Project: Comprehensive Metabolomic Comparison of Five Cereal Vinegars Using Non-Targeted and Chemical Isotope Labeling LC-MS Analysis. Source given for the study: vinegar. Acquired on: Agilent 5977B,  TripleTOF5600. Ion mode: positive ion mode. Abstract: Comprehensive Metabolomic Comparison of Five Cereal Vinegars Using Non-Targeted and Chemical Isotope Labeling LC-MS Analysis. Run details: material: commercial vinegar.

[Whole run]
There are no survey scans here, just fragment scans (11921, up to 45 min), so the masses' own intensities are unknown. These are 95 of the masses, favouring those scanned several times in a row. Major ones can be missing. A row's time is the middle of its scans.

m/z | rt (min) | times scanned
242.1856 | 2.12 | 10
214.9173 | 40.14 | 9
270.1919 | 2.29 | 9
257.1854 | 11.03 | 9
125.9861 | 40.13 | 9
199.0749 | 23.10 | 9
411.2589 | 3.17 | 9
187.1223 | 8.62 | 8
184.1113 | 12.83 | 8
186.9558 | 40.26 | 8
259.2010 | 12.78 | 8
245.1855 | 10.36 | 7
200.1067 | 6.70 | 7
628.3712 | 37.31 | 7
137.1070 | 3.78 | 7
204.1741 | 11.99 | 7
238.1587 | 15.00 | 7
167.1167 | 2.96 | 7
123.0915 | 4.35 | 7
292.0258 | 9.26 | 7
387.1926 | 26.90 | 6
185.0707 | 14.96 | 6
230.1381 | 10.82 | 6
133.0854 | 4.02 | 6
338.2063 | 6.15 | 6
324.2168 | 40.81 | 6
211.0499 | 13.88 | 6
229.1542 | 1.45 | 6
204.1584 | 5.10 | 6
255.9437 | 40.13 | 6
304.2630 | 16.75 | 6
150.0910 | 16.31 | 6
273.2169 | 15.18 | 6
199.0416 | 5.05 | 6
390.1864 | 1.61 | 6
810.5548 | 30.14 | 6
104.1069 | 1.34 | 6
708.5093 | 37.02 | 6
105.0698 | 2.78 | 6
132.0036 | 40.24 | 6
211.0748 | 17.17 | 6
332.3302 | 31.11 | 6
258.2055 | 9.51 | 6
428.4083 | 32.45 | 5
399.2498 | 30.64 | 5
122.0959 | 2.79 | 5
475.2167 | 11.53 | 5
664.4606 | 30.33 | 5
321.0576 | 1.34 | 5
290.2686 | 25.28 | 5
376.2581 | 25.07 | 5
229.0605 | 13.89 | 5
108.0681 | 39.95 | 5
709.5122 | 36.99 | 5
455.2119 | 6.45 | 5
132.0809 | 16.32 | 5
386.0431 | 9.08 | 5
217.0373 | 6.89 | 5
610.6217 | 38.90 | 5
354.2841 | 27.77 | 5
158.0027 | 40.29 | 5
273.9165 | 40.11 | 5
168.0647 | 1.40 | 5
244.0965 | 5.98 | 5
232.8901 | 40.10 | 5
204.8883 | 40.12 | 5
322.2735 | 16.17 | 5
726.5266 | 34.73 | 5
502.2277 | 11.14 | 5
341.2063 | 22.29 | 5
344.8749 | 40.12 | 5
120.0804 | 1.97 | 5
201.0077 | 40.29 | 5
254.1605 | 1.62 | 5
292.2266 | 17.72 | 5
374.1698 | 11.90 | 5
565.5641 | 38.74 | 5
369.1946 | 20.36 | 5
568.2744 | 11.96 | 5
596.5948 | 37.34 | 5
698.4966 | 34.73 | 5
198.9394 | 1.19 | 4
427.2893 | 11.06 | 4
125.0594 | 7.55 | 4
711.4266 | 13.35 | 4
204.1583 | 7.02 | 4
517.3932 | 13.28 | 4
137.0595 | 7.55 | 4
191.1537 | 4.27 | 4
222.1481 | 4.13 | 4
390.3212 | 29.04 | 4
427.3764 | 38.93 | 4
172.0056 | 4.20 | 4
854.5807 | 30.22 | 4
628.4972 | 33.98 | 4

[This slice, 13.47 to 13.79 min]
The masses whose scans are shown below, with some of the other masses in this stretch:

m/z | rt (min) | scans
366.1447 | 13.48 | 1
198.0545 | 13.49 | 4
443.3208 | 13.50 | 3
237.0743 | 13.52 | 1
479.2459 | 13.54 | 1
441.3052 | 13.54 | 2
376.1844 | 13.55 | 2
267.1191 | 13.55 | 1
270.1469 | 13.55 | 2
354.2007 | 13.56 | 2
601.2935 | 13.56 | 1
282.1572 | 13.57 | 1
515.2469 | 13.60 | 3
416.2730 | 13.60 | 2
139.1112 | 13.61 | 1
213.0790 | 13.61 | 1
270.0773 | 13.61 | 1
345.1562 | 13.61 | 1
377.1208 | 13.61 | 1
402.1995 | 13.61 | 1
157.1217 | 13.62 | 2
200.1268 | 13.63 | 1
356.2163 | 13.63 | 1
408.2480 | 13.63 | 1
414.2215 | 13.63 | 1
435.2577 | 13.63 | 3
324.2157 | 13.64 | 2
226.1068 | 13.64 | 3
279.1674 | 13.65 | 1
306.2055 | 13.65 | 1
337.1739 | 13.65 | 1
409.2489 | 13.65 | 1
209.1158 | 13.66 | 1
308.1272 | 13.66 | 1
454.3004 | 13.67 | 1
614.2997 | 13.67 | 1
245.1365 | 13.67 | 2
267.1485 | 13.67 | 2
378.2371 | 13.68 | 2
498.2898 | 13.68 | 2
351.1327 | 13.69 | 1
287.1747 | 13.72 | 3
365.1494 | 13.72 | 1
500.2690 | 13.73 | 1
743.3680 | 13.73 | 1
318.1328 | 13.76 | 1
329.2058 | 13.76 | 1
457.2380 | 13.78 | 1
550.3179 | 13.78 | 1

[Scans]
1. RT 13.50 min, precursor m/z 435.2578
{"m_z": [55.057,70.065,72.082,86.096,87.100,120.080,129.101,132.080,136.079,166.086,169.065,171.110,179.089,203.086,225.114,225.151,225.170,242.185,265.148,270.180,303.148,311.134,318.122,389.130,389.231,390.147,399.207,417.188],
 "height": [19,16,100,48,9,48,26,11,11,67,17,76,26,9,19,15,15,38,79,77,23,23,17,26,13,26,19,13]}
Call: Likely formula C22H34N4O5 ([M+H]+, ion C22H35N4O5+). Confidence 0.77. Class: Polypeptides.
Peak assignments: 70.065 = C4H8N+; 86.096 = C5H12N+; 120.080 = C8H10N+; 129.101 = C6H13N2O+; 166.086 = C9H12NO2+; 169.065 = C12H9O+; 203.086 = C16H11+; 225.114 = C13H13N4+; 225.151 = C16H19N+•; 225.170 = C11H21N4O+; 242.185 = C12H24N3O2+; 270.180 = C13H24N3O3+; 303.148 = C20H19N2O+; 311.134 = C13H19N4O5+; 318.122 = C16H18N2O5+•; 389.231 = C21H31N3O4+•

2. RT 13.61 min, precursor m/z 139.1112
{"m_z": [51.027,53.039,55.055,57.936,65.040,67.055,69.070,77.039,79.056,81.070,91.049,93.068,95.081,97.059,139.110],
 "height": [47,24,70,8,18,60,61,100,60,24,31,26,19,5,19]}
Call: Likely formula C9H14O ([M+H]+, ion C9H15O+). Confidence 0.70.
Structure candidates for C9H14O [M+H]+, most likely first: Trans,cis-2,6-Nonadienal, CCC=CCCC=CC=O, p=0.35; 2-prop-2-enylcyclohexan-1-one, C=CCC1CCCCC1=O, p=0.03; none of these, p=0.62
Peak assignments: 53.039 = C4H5+ loss of C5H10O; 55.055 = C4H7+ loss of C5H8O; 67.055 = C5H7+ loss of C4H8O; 69.070 = C5H9+ loss of C4H6O; 77.039 = C6H5+; 81.070 = C6H9+ loss of C3H6O

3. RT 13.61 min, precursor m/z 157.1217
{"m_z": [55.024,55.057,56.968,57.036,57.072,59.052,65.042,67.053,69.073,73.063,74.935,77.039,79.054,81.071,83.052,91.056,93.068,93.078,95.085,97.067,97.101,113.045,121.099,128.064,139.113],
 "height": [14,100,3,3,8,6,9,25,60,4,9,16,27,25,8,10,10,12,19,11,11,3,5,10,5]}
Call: Likely formula C9H16O2 ([M+H]+, ion C9H17O2+). Some main peaks are unassigned, so the spectrum may be mixed.

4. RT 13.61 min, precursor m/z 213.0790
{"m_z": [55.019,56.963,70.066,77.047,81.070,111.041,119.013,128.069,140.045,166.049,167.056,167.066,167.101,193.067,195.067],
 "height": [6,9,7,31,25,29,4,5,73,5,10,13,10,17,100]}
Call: By mass alone: 81.070 C6H9+, 55.019 C3H3O+.

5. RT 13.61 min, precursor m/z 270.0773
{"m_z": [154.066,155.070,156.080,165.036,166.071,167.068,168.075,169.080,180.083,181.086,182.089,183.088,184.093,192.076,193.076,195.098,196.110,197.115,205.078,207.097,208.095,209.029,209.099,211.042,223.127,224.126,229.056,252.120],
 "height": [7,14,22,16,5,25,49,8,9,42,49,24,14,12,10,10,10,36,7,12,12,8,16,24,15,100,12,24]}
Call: By mass alone: 156.080 C11H10N+.

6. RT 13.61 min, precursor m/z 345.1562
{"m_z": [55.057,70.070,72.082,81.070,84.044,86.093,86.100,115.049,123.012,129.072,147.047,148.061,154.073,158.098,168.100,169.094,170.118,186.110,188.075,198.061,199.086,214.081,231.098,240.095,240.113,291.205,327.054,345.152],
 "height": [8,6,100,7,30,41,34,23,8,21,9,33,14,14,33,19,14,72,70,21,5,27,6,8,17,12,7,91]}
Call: By mass alone: 170.118 C9H16NO2+, 115.049 C4H7N2O2+, 84.044 C4H6NO+, 81.070 C6H9+.

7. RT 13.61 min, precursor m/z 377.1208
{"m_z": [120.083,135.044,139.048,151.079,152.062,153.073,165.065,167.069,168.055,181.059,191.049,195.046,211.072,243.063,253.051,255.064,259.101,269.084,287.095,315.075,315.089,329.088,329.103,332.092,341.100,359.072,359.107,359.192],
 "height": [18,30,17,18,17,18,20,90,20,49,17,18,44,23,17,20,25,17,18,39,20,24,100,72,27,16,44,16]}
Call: Precursor loses 2 H2O to 341.100.

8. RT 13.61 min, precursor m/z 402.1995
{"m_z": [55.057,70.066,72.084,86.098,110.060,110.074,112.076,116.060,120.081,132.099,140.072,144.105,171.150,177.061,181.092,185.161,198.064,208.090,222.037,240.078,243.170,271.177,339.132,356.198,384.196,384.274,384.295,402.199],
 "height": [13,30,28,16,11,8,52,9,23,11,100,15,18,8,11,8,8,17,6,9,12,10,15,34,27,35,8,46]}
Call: By mass alone: 171.150 C9H19N2O+, 140.072 C7H10NO2+, 120.081 C8H10N+, 112.076 C6H10NO+.

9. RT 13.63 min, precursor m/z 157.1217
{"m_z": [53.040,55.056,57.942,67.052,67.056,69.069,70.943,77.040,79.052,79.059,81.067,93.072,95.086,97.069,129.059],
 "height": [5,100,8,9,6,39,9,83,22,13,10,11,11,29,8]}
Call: Ion formula C9H17O2+; adduct and structure open. This scan alone may not settle the call. Some main peaks are unassigned, so the spectrum may be mixed.

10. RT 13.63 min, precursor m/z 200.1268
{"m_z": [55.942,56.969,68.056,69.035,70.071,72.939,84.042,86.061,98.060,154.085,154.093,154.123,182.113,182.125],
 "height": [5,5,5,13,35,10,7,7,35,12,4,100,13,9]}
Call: Likely formula C10H17NO3 ([M+H]+, ion C10H18NO3+). Confidence 0.80.
Peak assignments: 86.061 = C4H8NO+; 98.060 = C5H8NO+; 154.123 = C9H16NO+ loss of CH2O2

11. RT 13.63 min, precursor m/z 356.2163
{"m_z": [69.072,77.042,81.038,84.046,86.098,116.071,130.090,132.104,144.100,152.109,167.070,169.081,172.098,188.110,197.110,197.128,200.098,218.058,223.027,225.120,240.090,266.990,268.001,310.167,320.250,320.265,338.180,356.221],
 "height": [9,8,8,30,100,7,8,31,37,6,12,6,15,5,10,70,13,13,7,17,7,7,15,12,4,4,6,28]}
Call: Tentative composition C17H30N3O5+.

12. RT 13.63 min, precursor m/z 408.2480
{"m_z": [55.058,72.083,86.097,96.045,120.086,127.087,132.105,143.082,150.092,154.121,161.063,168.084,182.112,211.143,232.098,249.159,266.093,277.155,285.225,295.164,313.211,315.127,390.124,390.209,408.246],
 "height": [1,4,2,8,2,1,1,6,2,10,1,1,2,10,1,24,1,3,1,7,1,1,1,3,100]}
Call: By mass alone: 150.092 C9H12NO+, 96.045 C5H6NO+, 86.097 C5H12N+.

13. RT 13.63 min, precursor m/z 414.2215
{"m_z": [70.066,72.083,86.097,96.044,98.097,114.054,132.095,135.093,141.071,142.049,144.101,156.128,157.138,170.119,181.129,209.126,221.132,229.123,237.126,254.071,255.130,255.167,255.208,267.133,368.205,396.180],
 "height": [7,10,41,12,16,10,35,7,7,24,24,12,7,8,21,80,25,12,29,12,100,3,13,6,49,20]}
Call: By mass alone: 170.119 C9H16NO2+, 141.071 C11H9+, 98.097 C6H12N+, 86.097 C5H12N+.

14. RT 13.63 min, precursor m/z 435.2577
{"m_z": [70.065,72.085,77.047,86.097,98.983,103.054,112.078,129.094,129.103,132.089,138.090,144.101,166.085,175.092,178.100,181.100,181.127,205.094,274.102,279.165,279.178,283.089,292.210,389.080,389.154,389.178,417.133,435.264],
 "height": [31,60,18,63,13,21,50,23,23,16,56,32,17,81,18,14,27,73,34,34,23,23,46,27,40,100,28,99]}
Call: Ion formula C22H35N4O5+; adduct and structure open. This scan alone may not settle the call.

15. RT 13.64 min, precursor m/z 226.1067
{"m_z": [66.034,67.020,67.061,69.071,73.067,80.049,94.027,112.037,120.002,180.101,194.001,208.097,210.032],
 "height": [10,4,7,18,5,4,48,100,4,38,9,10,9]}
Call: Tentative composition C11H16NO4+. The call may need more than this one scan.

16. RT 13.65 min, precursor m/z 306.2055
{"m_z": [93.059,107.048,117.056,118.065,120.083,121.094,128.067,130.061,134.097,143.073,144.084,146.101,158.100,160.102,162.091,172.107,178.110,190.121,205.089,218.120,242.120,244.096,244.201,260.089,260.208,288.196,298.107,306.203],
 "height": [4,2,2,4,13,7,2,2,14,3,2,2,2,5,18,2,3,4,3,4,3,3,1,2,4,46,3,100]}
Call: Precursor loses H2O to 288.196. Tentative formulas, best first: C18H28NO3+, score 0.87. Top candidate: [M+H]+ of C18H27NO3. Assuming C18H28NO3+: fragment formulas: 288.196 C18H26NO2+, 162.091 C10H12NO+, 134.097 C9H12N+, 118.065 C8H8N+, 107.048 C7H7O+.

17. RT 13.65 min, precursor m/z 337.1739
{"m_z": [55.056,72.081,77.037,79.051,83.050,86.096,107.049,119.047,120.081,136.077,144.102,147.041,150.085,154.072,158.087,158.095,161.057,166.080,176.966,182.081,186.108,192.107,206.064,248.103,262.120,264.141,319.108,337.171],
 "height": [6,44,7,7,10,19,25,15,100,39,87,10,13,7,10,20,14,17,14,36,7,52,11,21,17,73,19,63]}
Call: By mass alone: 120.081 C8H10N+, 86.096 C5H12N+, 83.050 C5H7O+, 72.081 C4H10N+.

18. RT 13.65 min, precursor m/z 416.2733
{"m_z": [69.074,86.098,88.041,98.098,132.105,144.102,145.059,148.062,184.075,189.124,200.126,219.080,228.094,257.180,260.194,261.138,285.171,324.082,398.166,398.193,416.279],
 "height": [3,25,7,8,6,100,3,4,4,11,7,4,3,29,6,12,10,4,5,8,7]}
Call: Likely formula C20H37N3O6 ([M+H]+, ion C20H38N3O6+). This scan alone may not settle the call. Confidence 0.83.
Peak assignments: 86.098 = C5H12N+; 144.102 = C7H14NO2+; 189.124 = C8H17N2O3+; 285.171 = C15H25O5+; 416.279 = C20H38N3O6+ precursor

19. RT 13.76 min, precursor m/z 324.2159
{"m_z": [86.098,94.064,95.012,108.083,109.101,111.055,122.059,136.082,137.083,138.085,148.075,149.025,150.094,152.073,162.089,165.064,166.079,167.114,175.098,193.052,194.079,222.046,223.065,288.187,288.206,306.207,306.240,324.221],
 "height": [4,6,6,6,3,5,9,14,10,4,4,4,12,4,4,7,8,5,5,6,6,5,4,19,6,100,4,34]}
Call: Likely formula C18H29NO4 ([M+H]+, ion C18H30NO4+). Confidence 0.78.
Peak assignments: 94.064 = C6H8N+; 95.012 = C5H3O2+; 122.059 = C7H8NO+; 175.098 = C8H15O4+; 306.207 = C18H28NO3+ loss of H2O; 324.221 = C18H30NO4+ precursor

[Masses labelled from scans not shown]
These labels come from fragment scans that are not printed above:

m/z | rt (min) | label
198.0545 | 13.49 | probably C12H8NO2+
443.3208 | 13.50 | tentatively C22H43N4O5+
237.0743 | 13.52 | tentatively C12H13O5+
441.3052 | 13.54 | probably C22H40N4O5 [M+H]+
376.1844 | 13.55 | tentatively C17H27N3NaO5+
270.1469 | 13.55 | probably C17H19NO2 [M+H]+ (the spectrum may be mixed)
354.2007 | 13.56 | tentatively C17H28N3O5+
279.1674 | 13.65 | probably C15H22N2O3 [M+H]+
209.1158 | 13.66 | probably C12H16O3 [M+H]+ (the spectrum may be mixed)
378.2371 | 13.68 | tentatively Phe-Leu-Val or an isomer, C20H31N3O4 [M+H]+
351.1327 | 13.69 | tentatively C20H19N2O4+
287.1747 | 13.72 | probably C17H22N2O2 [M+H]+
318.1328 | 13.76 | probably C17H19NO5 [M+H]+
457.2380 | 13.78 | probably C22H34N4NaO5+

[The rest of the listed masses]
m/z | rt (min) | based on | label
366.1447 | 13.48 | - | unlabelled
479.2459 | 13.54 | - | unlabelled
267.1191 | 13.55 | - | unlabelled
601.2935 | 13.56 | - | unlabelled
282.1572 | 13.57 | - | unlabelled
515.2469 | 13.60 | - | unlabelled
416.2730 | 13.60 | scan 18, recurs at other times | probably C20H37N3O6 [M+H]+ (perhaps background, or a peak's tail)
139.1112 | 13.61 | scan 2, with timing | probably [M+H-H2O]+ of the molecule that gives 157.1217 (C9H16O2)
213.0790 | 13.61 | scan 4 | unlabelled
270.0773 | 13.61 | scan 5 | unlabelled
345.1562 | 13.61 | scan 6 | unlabelled
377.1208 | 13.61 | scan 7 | unlabelled
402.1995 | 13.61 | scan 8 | unlabelled
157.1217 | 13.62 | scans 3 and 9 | probably C9H16O2 [M+H]+ (the spectrum may be mixed)
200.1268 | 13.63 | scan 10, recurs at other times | probably C10H17NO3 [M+H]+ (perhaps background, or a peak's tail)
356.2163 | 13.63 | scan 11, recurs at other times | tentatively C17H30N3O5+ (perhaps background, or a peak's tail)
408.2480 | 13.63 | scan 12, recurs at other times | unlabelled (perhaps background, or a peak's tail)
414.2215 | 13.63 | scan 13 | unlabelled
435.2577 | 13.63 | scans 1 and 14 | probably C22H34N4O5 [M+H]+
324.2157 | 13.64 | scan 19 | probably C18H29NO4 [M+H]+
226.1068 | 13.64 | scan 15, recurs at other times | tentatively C11H16NO4+ (perhaps background, or a peak's tail)
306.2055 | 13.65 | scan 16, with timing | probably [M+H-H2O]+ of the molecule that gives 324.2157 (C18H29NO4)
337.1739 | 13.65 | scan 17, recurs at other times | unlabelled (perhaps background, or a peak's tail)
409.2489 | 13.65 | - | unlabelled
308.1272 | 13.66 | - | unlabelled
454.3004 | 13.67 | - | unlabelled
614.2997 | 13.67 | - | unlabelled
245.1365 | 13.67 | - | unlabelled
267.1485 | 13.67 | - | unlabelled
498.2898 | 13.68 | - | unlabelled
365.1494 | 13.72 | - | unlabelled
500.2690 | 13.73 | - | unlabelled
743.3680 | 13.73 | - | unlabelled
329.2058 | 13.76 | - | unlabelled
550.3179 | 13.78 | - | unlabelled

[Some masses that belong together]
- At 13.62 min, 2 masses probably come from one molecule, C9H16O2: 157.1217 [M+H]+ and 139.1112 [M+H-H2O]+.
- At 13.64 min, 2 masses probably come from one molecule, C18H29NO4: 324.2157 [M+H]+ and 306.2055 [M+H-H2O]+.